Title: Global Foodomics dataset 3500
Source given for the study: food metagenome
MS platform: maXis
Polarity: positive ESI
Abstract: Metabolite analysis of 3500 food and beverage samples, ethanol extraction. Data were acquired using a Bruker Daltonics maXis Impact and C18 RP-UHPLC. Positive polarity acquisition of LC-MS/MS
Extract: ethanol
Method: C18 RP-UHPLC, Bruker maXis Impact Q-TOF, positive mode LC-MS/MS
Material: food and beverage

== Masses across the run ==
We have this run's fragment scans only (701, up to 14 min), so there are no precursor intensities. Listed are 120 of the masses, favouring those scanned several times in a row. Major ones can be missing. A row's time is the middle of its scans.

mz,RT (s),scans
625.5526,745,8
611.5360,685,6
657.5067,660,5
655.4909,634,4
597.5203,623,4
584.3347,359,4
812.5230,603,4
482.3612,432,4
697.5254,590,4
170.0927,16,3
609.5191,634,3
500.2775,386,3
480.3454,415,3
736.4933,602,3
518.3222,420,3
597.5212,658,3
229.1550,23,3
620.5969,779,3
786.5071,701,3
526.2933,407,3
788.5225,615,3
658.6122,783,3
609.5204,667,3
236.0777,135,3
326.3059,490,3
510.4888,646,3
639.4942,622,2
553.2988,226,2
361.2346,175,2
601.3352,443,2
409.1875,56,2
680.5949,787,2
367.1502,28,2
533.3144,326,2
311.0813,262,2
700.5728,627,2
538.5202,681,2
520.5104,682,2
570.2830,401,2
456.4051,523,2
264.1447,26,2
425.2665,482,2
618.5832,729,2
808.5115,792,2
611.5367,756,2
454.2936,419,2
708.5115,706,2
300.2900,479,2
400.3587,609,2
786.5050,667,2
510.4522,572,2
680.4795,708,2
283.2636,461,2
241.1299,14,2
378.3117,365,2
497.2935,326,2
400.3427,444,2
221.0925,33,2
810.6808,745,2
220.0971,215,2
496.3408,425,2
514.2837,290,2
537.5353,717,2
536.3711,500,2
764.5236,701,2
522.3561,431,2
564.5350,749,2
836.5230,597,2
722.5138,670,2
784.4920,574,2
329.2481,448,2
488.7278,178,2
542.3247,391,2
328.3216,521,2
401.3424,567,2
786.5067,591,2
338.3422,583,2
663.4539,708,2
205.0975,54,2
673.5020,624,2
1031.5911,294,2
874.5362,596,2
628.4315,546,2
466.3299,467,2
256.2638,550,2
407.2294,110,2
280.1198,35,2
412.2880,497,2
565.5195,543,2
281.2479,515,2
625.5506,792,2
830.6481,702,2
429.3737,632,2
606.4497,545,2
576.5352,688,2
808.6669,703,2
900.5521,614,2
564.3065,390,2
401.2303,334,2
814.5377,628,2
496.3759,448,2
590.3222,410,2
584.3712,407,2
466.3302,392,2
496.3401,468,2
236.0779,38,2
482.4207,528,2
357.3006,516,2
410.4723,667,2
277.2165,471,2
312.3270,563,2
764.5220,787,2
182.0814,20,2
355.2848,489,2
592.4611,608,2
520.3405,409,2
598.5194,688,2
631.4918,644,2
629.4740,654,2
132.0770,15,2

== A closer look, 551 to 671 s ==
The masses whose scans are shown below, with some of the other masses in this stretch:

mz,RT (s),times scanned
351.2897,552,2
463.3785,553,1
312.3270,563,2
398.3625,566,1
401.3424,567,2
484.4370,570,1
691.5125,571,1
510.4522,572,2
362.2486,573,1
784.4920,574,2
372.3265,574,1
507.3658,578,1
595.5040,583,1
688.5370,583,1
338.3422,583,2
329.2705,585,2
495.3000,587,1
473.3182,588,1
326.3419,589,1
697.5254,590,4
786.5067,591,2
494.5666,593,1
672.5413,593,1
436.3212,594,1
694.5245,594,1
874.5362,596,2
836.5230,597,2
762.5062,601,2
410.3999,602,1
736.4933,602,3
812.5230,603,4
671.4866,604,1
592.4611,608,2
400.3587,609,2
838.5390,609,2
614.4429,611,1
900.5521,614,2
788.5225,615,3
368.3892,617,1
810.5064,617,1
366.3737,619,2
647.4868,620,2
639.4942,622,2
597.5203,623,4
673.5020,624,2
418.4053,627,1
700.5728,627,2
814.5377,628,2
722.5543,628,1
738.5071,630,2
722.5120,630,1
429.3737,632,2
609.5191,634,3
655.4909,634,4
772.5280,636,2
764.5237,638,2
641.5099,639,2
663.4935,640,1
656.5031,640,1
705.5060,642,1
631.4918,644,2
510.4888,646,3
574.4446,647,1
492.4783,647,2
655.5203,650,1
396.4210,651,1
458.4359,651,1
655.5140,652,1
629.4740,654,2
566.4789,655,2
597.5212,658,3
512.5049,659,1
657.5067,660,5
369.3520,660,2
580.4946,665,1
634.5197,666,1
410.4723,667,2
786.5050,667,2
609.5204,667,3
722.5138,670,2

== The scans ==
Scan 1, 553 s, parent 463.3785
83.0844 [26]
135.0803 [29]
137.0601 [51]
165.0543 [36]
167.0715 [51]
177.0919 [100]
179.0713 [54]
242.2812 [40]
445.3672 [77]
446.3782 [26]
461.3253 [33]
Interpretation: Likely formula C29H50O4 ([M+H]+, ion C29H51O4+). Estimated probability 0.75.
Assigned peaks:
135.0803 C9H11O+
137.0601 C8H9O2+
165.0543 C9H9O3+
167.0715 C9H11O3+
177.0919 C11H13O2+
179.0713 C10H11O3+
446.3782 C29H50O3+•
Possible structures for C29H50O4 [M+H]+ (probability):
CC(=O)C12OC(C)(CCCC(C)CCCC(C)CCCC(C)C)CCC1(O)C(=O)C(C)=C2C: 0.15
Alpha-Tocospiro A, CC(=O)C1(O)C(C)=C(C)C(=O)C12CCC(C)(CCCC(C)CCCC(C)CCCC(C)C)O2: 0.11
CCCCCCCCCCCCCCCCCC(O)CC(=O)CCc1ccc(O)c(OC)c1 (in silico): 0.08
6-henicosyl-2,4-dihydroxy-3-methylbenzoic acid, CCCCCCCCCCCCCCCCCCCCCc1cc(O)c(C)c(O)c1C(=O)O: 0.04
other: 0.62

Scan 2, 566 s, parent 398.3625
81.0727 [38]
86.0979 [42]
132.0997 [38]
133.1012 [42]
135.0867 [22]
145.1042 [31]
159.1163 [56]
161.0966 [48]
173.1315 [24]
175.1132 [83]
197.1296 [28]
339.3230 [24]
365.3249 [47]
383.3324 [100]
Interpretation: Small ions: 133.1012 C10H13+. Formula: undetermined. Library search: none.

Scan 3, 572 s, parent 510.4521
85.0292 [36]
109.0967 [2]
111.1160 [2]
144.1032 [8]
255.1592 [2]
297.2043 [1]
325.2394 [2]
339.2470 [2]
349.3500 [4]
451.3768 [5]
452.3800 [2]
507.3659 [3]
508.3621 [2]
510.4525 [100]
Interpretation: CAR 24:1, C31H59NO4, [M+H]+; acylcarnitine by its class-specific fragments. Double-bond position and branching are not determined.
Assigned peaks:
85.0292 C4H5O2+
144.1032 C7H14NO2+
255.1592 C14H23O4+
325.2394 C19H33O4+
510.4525 C31H60NO4+ (precursor)

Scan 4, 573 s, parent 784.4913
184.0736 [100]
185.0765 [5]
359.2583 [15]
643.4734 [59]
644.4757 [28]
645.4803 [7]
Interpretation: Composition C45H71NO8P+; not identified further. Estimated probability 0.95. Likely class: Glycerophospholipids.
Assigned peaks:
184.0736 C5H15NO4P+
359.2583 C23H35O3+
643.4734 C43H63O4+

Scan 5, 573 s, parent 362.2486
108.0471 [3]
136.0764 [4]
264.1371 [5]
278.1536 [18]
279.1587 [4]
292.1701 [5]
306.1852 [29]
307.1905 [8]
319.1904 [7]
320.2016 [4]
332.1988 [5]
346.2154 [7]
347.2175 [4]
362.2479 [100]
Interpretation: Neutral losses: C3H6 to 320.2016. Small ions: 136.0764 C8H10NO+. Formula: undetermined. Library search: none.

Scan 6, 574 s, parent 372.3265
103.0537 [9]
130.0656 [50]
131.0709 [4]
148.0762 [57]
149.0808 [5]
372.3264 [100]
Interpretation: Likely formula C25H41NO ([M+H]+, ion C25H42NO+). Estimated probability 0.82.
Assigned peaks:
103.0537 C8H7+
130.0656 C9H8N+
148.0762 C9H10NO+
372.3264 C25H42NO+ (precursor)
Possible structures for C25H41NO [M+H]+ (probability):
N-hexadecyl-3-phenylprop-2-enamide, CCCCCCCCCCCCCCCCNC(=O)C=Cc1ccccc1: 0.21
CCCCCCCCCCCCCCCC[N+]([O-])=CC=Cc1ccccc1 (in silico): 0.15
other: 0.64

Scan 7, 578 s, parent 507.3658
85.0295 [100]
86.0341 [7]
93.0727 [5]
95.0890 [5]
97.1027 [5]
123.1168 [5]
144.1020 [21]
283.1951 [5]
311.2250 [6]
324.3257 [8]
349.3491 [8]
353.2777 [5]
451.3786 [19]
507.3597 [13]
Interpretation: Tentative composition C28H52NaO6+.
Assigned peaks:
85.0295 C4H5O2+
123.1168 C9H15+

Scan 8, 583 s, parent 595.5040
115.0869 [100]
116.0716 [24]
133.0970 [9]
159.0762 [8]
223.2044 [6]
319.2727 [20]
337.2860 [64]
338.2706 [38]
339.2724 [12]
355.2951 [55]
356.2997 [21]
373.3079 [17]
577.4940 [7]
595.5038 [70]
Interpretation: Likely formula C35H66N2O5 ([M+H]+, ion C35H67N2O5+). Estimated probability 0.97. Likely class: Carboxylic acids and derivatives.
Assigned peaks:
115.0869 C5H11N2O+
116.0716 C5H10NO2+
133.0970 C5H13N2O2+
159.0762 C6H11N2O3+
337.2860 C20H37N2O2+
338.2706 C20H36NO3+
373.3079 C20H41N2O4+
577.4940 C35H65N2O4+ (H2O lost)
595.5038 C35H67N2O5+ (precursor)

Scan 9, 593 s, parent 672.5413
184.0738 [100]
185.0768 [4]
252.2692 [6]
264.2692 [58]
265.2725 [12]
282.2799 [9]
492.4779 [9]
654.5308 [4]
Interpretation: Level 3: HexCer 18:1;O2/14:0 | C38H73NO8 | [M+H]+.
Assigned peaks:
252.2692 C17H34N+
264.2692 C18H34N+
282.2799 C18H36NO+
492.4779 C32H62NO2+
654.5308 C38H72NO7+ (H2O lost)

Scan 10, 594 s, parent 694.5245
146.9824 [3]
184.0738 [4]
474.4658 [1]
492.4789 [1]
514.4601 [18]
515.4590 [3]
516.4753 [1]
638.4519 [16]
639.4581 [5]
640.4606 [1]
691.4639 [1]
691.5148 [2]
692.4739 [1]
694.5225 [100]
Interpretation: Appears at about the same time as scan 9, and the two masses fit one molecule, C38H73NO8, as [M+H]+ there and [M+Na]+ here. That would make the ion C38H73NNaO8+.

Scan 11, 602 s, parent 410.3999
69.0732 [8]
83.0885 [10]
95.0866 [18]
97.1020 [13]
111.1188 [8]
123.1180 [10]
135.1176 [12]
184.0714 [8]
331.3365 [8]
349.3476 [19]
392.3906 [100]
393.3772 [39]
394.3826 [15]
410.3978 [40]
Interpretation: Likely the lipid NAE 24:1 (C26H51NO2, [M+H]+). Estimated probability 0.73.
Assigned peaks:
95.0866 C7H11+
97.1020 C7H13+
123.1180 C9H15+
135.1176 C10H15+
331.3365 C24H43+
349.3476 C24H45O+ (C2H7NO lost)
392.3906 C26H50NO+ (H2O lost)
410.3978 C26H52NO2+ (precursor)

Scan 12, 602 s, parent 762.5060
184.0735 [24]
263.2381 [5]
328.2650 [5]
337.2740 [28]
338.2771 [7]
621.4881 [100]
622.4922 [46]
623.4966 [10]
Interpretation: Composition C43H73NO8P+; not identified further.

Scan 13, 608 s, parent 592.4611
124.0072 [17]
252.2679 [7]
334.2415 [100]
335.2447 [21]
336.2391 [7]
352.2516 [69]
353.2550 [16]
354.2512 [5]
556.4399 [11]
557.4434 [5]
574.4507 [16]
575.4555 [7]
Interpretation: [M+H]+ of C32H65NO6S; a weak lead is CC(C)CCCCCCCCCCCC(O)C(CS(=O)(=O)O)NC(=O)C(O)CCCCCCCCCCC(C)C or something close to it. Estimated probability 0.52. Likely class: Fatty Acyls.
Assigned peaks:
124.0072 C2H6NO3S+
334.2415 C17H36NO3S+
336.2391 C16H34NO6+
352.2516 C17H38NO4S+
556.4399 C32H62NO4S+ (2 H2O lost)
574.4507 C32H64NO5S+ (H2O lost)
Possible structures for C32H65NO6S [M+H]+ (probability):
CC(C)CCCCCCCCCCCC(O)C(CS(=O)(=O)O)NC(=O)C(O)CCCCCCCCCCC(C)C: 0.40
CCCCCCCCCCCCCCC(O)C(CS(=O)(=O)O)NC(=O)C(O)CCCCCCCCCCCCC: 0.10
other: 0.50

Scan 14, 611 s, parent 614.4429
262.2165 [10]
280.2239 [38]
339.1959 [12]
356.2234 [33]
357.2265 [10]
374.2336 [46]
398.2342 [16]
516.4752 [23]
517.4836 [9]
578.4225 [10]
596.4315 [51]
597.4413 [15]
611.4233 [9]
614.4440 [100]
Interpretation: Comes out with scan 13, and together they fit one molecule, C32H65NO6S, as [M+H]+ there and [M+Na]+ here. So this ion is probably C32H65NNaO6S+.
Assigned peaks:
262.2165 C17H28NO+
356.2234 C17H35NNaO3S+
374.2336 C17H37NNaO4S+
398.2342 C19H37NNaO4S+
516.4752 C32H63NNaO2+ (H2O4S lost)
517.4836 C31H65O5+ (CNNaOS lost)
614.4440 C32H65NNaO6S+ (precursor)
Possible structures for C32H65NO6S [M+Na]+ (probability):
CC(C)CCCCCCCCCCCC(O)C(CS(=O)(=O)O)NC(=O)C(O)CCCCCCCCCCC(C)C: 0.19
other: 0.81

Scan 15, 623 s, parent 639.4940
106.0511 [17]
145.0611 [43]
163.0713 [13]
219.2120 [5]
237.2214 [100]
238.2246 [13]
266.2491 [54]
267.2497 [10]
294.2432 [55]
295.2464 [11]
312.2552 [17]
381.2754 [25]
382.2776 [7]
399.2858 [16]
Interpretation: Likely formula C36H66N2O7 ([M+H]+, ion C36H67N2O7+). Estimated probability 0.98. Likely class: Carboxylic acids and derivatives.
Assigned peaks:
106.0511 C3H8NO3+
145.0611 C5H9N2O3+
163.0713 C5H11N2O4+
219.2120 C16H27+
237.2214 C16H29O+
266.2491 C17H32NO+
294.2432 C18H32NO2+
312.2552 C18H34NO3+
381.2754 C21H37N2O4+
399.2858 C21H39N2O5+
Possible structures for C36H66N2O7 [M+H]+ (probability):
CC(C)CCCCCCCC=CCCC(=O)OC(CCCCCCCCCCC(C)C)CC(=O)NCC(=O)NC(CO)C(=O)O: 0.27
CCCCCC=CCCCCCCCC(=O)OC(CCCCCCCC)CCCCCCC(=O)NCC(=O)NC(CO)C(=O)O: 0.15
CCCCCC=CCCCCCCCC(=O)OC(CCCCCCC)CCCCCCCC(=O)NCC(=O)NC(CO)C(=O)O (in silico): 0.04
other: 0.54

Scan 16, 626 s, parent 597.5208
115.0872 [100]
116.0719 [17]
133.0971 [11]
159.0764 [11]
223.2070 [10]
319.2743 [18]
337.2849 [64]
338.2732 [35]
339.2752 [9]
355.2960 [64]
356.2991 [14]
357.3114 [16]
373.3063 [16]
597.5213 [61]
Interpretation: Likely formula C35H68N2O5 ([M+H]+, ion C35H69N2O5+). Estimated probability 0.98. Likely class: Carboxylic acids and derivatives.
Assigned peaks:
115.0872 C5H11N2O+
116.0719 C5H10NO2+
133.0971 C5H13N2O2+
159.0764 C6H11N2O3+
223.2070 C15H27O+
319.2743 C20H35N2O+
337.2849 C20H37N2O2+
355.2960 C20H39N2O3+
357.3114 C20H41N2O3+
373.3063 C20H41N2O4+
597.5213 C35H69N2O5+ (precursor)
Possible structures for C35H68N2O5 [M+H]+ (probability):
CCCCCCCCCCCCC(CC(=O)NC(CCCN)C(=O)O)OC(=O)CCCCCCCCCCCC(C)C (in silico): 0.07
CC(C)CCCCCCCCCCCC(=O)OC(CCCCCCCCCC(C)C)CC(=O)NC(CCCN)C(=O)O (in silico): 0.05
other: 0.88

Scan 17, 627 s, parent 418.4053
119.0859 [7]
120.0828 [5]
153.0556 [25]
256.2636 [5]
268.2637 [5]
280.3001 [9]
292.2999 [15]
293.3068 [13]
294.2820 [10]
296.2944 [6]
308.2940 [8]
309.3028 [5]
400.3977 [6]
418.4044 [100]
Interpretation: Tentative composition C28H52NO+.

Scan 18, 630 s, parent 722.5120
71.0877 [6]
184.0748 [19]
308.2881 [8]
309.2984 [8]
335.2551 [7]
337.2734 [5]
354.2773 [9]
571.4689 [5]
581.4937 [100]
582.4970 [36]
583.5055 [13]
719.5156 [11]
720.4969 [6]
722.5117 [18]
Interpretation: Composition C41H73NO7P+; not identified further. Estimated probability 0.98.
Assigned peaks:
184.0748 C5H15NO4P+
354.2773 C17H41NO4P+
581.4937 C39H65O3+
722.5117 C41H73NO7P+ (precursor)

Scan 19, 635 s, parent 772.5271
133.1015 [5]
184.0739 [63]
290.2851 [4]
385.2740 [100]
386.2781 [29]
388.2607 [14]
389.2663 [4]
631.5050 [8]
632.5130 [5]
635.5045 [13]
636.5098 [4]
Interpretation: Composition C45H75NO7P+; not identified further. Estimated probability 0.97. Likely class: Glycerophospholipids.
Assigned peaks:
133.1015 C10H13+
184.0739 C5H15NO4P+
290.2851 C20H36N+
385.2740 C25H37O3+
388.2607 C24H36O4+•

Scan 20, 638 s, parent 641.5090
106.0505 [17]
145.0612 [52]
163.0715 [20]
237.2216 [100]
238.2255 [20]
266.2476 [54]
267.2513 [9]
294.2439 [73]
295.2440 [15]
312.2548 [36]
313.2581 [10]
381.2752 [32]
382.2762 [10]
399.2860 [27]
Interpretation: Likely formula C36H68N2O7 ([M+H]+, ion C36H69N2O7+). Estimated probability 1.00. Likely class: Carboxylic acids and derivatives.
Assigned peaks:
106.0505 C3H8NO3+
145.0612 C5H9N2O3+
163.0715 C5H11N2O4+
237.2216 C16H29O+
294.2439 C18H32NO2+
312.2548 C18H34NO3+
381.2752 C21H37N2O4+
399.2860 C21H39N2O5+
Possible structures for C36H68N2O7 [M+H]+ (probability):
CC(C)CCCCCCCCCCCC(=O)OC(CCCCCCCCCCC(C)C)CC(=O)NCC(=O)NC(CO)C(=O)O: 0.09
Topostin D (D640), CCCCCCCCCCCCCC(CC(=O)NCC(=O)NC(CO)C(=O)O)OC(=O)CCCCCCCCCCCC(C)C: 0.09
NAGlySer 15:0/16:0, CCCCCCCCCCCCCCC(=O)OC(CCCCCCCC)CCCCCCC(=O)NCC(=O)NC(CO)C(=O)O: 0.05
other: 0.77

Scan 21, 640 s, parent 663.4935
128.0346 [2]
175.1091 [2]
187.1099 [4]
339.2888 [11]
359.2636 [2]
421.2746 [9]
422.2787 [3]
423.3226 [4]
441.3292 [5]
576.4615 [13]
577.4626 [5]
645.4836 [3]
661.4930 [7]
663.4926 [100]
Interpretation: Appears at about the same time as scan 20, and the two masses fit one molecule, C36H68N2O7, as [M+H]+ there and [M+Na]+ here. The ion is then C36H68N2NaO7+.
Assigned peaks:
128.0346 C5H6NO3+
187.1099 C11H16NaO+
339.2888 C19H40NaO3+
423.3226 C24H43N2O4+
576.4615 C33H63NNaO5+ (C3H5NO2 lost)
645.4836 C36H66N2NaO6+ (H2O lost)
663.4926 C36H68N2NaO7+ (precursor)
Possible structures for C36H68N2O7 [M+Na]+ (probability):
CC(C)CCCCCCCCCCCC(=O)OC(CCCCCCCCCCC(C)C)CC(=O)NCC(=O)NC(CO)C(=O)O: 0.28
Topostin D (D640), CCCCCCCCCCCCCC(CC(=O)NCC(=O)NC(CO)C(=O)O)OC(=O)CCCCCCCCCCCC(C)C: 0.09
NAGlySer 15:0/16:0, CCCCCCCCCCCCCCC(=O)OC(CCCCCCCC)CCCCCCC(=O)NCC(=O)NC(CO)C(=O)O: 0.05
other: 0.58

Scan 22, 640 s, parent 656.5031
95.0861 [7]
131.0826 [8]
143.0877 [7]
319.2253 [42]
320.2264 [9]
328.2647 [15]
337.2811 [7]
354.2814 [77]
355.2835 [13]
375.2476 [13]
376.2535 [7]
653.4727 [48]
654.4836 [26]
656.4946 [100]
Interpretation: Small ions: 95.0861 C7H11+. Formula: undetermined. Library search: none.

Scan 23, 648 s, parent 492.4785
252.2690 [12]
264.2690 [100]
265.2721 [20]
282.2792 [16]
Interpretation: ceramide; Cer 18:1;O2/14:0; C32H63NO3; [M+H-H2O]+. Double-bond positions are not determined.
Assigned peaks:
252.2690 C17H34N+
264.2690 C18H34N+
282.2792 C18H36NO+

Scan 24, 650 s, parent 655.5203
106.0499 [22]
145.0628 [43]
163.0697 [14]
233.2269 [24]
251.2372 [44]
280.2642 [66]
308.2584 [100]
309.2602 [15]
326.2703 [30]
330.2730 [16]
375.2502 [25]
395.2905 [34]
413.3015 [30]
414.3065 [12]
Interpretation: Small ions: 106.0499 C3H8NO3+. Tentative formulas, best first: C39H72N2NaO2S+, score 0.10. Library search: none.

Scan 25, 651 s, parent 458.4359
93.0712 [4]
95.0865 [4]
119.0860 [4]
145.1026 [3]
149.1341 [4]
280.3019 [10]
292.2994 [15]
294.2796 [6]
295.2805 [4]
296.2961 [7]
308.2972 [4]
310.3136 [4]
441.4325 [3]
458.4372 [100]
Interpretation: Tentative composition C31H56NO+. This scan alone may not settle the call.

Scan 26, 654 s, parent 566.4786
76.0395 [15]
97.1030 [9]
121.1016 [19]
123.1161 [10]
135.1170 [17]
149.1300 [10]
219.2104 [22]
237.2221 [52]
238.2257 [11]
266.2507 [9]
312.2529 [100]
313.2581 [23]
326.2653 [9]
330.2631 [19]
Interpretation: Tentative composition C34H64NO5+. This scan alone may not settle the call.

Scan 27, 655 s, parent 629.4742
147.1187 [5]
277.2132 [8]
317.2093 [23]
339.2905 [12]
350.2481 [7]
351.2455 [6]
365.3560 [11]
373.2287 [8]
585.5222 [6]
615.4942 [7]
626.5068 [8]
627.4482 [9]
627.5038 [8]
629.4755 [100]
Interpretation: Tentative composition C37H66NaO6+. This scan alone may not settle the call.

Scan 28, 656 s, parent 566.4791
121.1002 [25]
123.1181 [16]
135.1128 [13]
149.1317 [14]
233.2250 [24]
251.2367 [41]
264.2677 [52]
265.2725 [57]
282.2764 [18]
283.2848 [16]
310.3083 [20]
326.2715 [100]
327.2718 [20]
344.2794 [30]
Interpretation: Tentative composition C34H64NO5+.

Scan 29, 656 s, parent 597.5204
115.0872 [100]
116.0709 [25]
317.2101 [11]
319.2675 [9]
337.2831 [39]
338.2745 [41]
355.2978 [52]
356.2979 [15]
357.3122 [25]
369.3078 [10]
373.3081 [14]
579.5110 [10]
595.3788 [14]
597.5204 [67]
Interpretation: Likely formula C35H68N2O5 ([M+H]+, ion C35H69N2O5+). Estimated probability 0.78. Likely class: Carboxylic acids and derivatives. This scan alone may not settle the call.
Assigned peaks:
115.0872 C5H11N2O+
116.0709 C5H10NO2+
355.2978 C20H39N2O3+
357.3122 C20H41N2O3+
373.3081 C20H41N2O4+
579.5110 C35H67N2O4+ (H2O lost)
597.5204 C35H69N2O5+ (precursor)
Possible structures for C35H68N2O5 [M+H]+ (probability):
CCCCCCCCCCCCCC(=O)OC(CCCCCCCCCCCCC)CC(=O)NC(CCCN)C(=O)O (in silico): 0.05
NAOrn 14:0/16:0, CCCCCCCCCCCCCC(=O)OC(CCCCCCCC)CCCCCCC(=O)NC(CCCN)C(=O)O: 0.03
CCCCCCCCCCCCCC(=O)OC(CCCCCCC)CCCCCCCC(=O)NC(CCCN)C(=O)O (in silico): 0.03
other: 0.89

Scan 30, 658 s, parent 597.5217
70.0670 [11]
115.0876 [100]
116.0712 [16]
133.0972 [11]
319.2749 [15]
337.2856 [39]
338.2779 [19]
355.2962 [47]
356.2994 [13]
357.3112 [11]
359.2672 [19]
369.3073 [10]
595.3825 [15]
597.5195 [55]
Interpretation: [M+H]+ of C35H68N2O5; a weak lead is 5-amino-2-(9-undecanoyloxynonadecanoylamino)pentanoic acid, CCCCCCCCCCC(=O)OC(CCCCCCCCCC)CCCCCCCC(=O)NC(CCCN)C(=O)O or something close to it. Estimated probability 0.52.
Assigned peaks:
115.0876 C5H11N2O+
116.0712 C5H10NO2+
133.0972 C5H13N2O2+
319.2749 C20H35N2O+
337.2856 C20H37N2O2+
355.2962 C20H39N2O3+
357.3112 C20H41N2O3+
597.5195 C35H69N2O5+ (precursor)

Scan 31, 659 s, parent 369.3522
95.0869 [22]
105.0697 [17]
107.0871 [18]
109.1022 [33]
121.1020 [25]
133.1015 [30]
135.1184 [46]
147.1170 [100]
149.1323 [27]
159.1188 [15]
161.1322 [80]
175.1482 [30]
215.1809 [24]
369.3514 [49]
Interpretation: Tentatively Cholesterol, CC(C)CCCC(C)C1CCC2C3CC=C4CC(O)CCC4(C)C3CCC12C (C27H46O, [M+H-H2O]+). Estimated probability 0.59.
Assigned peaks:
105.0697 C8H9+
109.1022 C8H13+
121.1020 C9H13+
133.1015 C10H13+
147.1170 C11H15+
149.1323 C11H17+
161.1322 C12H17+
175.1482 C13H19+
215.1809 C16H23+
369.3514 C27H45+ (precursor)
Possible structures for C27H46O [M+H-H2O]+ (probability):
Cholesterol, CC(C)CCCC(C)C1CCC2C3CC=C4CC(O)CCC4(C)C3CCC12C: 0.59
other: 0.41

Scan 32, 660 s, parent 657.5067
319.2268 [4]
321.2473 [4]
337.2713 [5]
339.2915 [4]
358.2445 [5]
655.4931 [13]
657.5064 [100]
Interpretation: Composition C39H70NaO6+; not identified further. This scan alone may not settle the call.

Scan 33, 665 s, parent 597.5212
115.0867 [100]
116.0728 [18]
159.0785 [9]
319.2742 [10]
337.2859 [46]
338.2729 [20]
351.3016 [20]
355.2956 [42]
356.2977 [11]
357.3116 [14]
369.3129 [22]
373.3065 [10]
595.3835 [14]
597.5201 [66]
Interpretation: [M+H]+ of C35H68N2O5; a weak lead is 5-amino-2-(9-undecanoyloxynonadecanoylamino)pentanoic acid, CCCCCCCCCCC(=O)OC(CCCCCCCCCC)CCCCCCCC(=O)NC(CCCN)C(=O)O or something close to it. Estimated probability 0.53. Likely class: Carboxylic acids and derivatives.
Assigned peaks:
115.0867 C5H11N2O+
337.2859 C20H37N2O2+
351.3016 C21H39N2O2+
355.2956 C20H39N2O3+
357.3116 C20H41N2O3+
369.3129 C21H41N2O3+
373.3065 C20H41N2O4+
597.5201 C35H69N2O5+ (precursor)

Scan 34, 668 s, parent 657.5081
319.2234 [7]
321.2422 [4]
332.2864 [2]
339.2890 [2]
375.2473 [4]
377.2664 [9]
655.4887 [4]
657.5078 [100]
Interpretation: Composition C39H70NaO6+; not identified further. This scan alone may not settle the call.

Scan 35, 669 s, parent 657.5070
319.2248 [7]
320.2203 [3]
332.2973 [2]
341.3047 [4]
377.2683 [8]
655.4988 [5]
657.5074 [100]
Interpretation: Tentative composition C39H70NaO6+.
Assigned peaks:
319.2248 C18H32NaO3+
377.2683 C21H38NaO4+
657.5074 C39H70NaO6+ (precursor)

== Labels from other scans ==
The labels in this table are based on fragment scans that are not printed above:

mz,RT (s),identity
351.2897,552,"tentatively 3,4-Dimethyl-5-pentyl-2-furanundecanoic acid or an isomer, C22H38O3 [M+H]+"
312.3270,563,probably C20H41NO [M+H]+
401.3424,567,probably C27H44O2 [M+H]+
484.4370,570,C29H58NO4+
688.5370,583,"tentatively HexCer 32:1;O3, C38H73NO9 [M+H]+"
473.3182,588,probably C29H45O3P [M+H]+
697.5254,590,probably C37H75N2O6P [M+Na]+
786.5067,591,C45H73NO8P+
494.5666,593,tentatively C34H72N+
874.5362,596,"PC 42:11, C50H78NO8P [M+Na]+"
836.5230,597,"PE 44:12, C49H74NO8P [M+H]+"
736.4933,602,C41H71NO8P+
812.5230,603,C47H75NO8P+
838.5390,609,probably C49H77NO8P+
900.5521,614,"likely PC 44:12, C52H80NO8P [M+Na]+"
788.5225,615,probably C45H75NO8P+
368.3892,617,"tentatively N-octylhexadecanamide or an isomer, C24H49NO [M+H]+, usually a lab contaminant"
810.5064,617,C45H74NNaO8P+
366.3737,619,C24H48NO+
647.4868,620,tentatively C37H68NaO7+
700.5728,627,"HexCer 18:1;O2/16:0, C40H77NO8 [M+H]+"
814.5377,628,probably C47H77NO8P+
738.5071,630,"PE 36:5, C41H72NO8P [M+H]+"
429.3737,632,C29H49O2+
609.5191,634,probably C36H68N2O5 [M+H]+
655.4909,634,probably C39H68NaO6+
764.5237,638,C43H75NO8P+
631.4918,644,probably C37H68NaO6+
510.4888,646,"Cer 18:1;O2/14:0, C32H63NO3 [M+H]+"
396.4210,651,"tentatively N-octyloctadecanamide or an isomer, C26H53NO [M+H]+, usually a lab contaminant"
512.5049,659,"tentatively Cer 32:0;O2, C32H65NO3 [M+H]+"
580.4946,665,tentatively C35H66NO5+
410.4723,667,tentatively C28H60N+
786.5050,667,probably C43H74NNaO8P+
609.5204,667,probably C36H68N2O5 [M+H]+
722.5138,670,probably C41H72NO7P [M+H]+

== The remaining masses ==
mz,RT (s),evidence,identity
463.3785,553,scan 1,probably C29H50O4 [M+H]+
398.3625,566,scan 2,unlabelled
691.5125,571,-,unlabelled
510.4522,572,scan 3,"CAR 24:1, C31H59NO4 [M+H]+"
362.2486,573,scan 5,unlabelled
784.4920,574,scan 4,C45H71NO8P+
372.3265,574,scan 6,probably C25H41NO [M+H]+
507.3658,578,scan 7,tentatively C28H52NaO6+
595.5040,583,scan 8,probably C35H66N2O5 [M+H]+
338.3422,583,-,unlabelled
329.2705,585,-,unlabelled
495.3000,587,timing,probably [M+Na]+ of the molecule that gives 473.3182 (C29H45O3P)
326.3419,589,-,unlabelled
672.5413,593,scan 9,"HexCer 18:1;O2/14:0, C38H73NO8 [M+H]+"
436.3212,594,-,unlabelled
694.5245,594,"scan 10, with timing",probably [M+Na]+ of the molecule that gives 672.5413 (HexCer 18:1;O2/14:0)
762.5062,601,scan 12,probably C43H73NO8P+
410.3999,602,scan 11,"likely NAE 24:1, C26H51NO2 [M+H]+"
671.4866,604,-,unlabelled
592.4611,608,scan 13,"tentatively CC(C)CCCCCCCCCCCC(O)C(CS(=O)(=O)O)NC(=O)C(O)CCCCCCCCCCC(C)C or an isomer, C32H65NO6S [M+H]+"
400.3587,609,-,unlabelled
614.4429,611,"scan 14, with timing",probably [M+Na]+ of the molecule that gives 592.4611 (C32H65NO6S)
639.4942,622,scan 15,probably C36H66N2O7 [M+H]+
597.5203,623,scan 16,probably C35H68N2O5 [M+H]+
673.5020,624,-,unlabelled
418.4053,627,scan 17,tentatively C28H52NO+
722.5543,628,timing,probably [M+Na]+ of the molecule that gives 700.5728 (HexCer 18:1;O2/16:0)
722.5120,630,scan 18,C41H73NO7P+
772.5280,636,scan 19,C45H75NO7P+
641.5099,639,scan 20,probably C36H68N2O7 [M+H]+
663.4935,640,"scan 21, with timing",probably [M+Na]+ of the molecule that gives 641.5099 (C36H68N2O7)
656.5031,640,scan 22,unlabelled
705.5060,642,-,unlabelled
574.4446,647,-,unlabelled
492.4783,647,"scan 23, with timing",probably [M+H-H2O]+ of the molecule that gives 510.4888 (Cer 18:1;O2/14:0)
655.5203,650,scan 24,unlabelled
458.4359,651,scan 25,tentatively C31H56NO+
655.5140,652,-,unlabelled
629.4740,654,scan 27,tentatively C37H66NaO6+
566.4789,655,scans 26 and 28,tentatively C34H64NO5+
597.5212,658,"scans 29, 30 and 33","tentatively 5-amino-2-(9-undecanoyloxynonadecanoylamino)pentanoic acid or an isomer, C35H68N2O5 [M+H]+"
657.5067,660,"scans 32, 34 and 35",probably C39H70NaO6+
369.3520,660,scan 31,"tentatively Cholesterol, C27H46O [M+H-H2O]+"
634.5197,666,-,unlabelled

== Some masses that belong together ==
- At 588 s, 2 masses probably come from one molecule, C29H45O3P: 473.3182 [M+H]+ and 495.3000 [M+Na]+.
- At 593 s, 2 masses probably come from one molecule, HexCer 18:1;O2/14:0 (C38H73NO8): 672.5413 [M+H]+ and 694.5245 [M+Na]+.
- At 608 s, 2 masses probably come from one molecule, tentatively CC(C)CCCCCCCCCCCC(O)C(CS(=O)(=O)O)NC(=O)C(O)CCCCCCCCCCC(C)C or an isomer (C32H65NO6S): 592.4611 [M+H]+ and 614.4429 [M+Na]+.
- At 627 s, 2 masses probably come from one molecule, HexCer 18:1;O2/16:0 (C40H77NO8): 700.5728 [M+H]+ and 722.5543 [M+Na]+.
- At 639 s, 2 masses probably come from one molecule, C36H68N2O7: 641.5099 [M+H]+ and 663.4935 [M+Na]+.
- At 646 s, 2 masses probably come from one molecule, Cer 18:1;O2/14:0 (C32H63NO3): 510.4888 [M+H]+ and 492.4783 [M+H-H2O]+.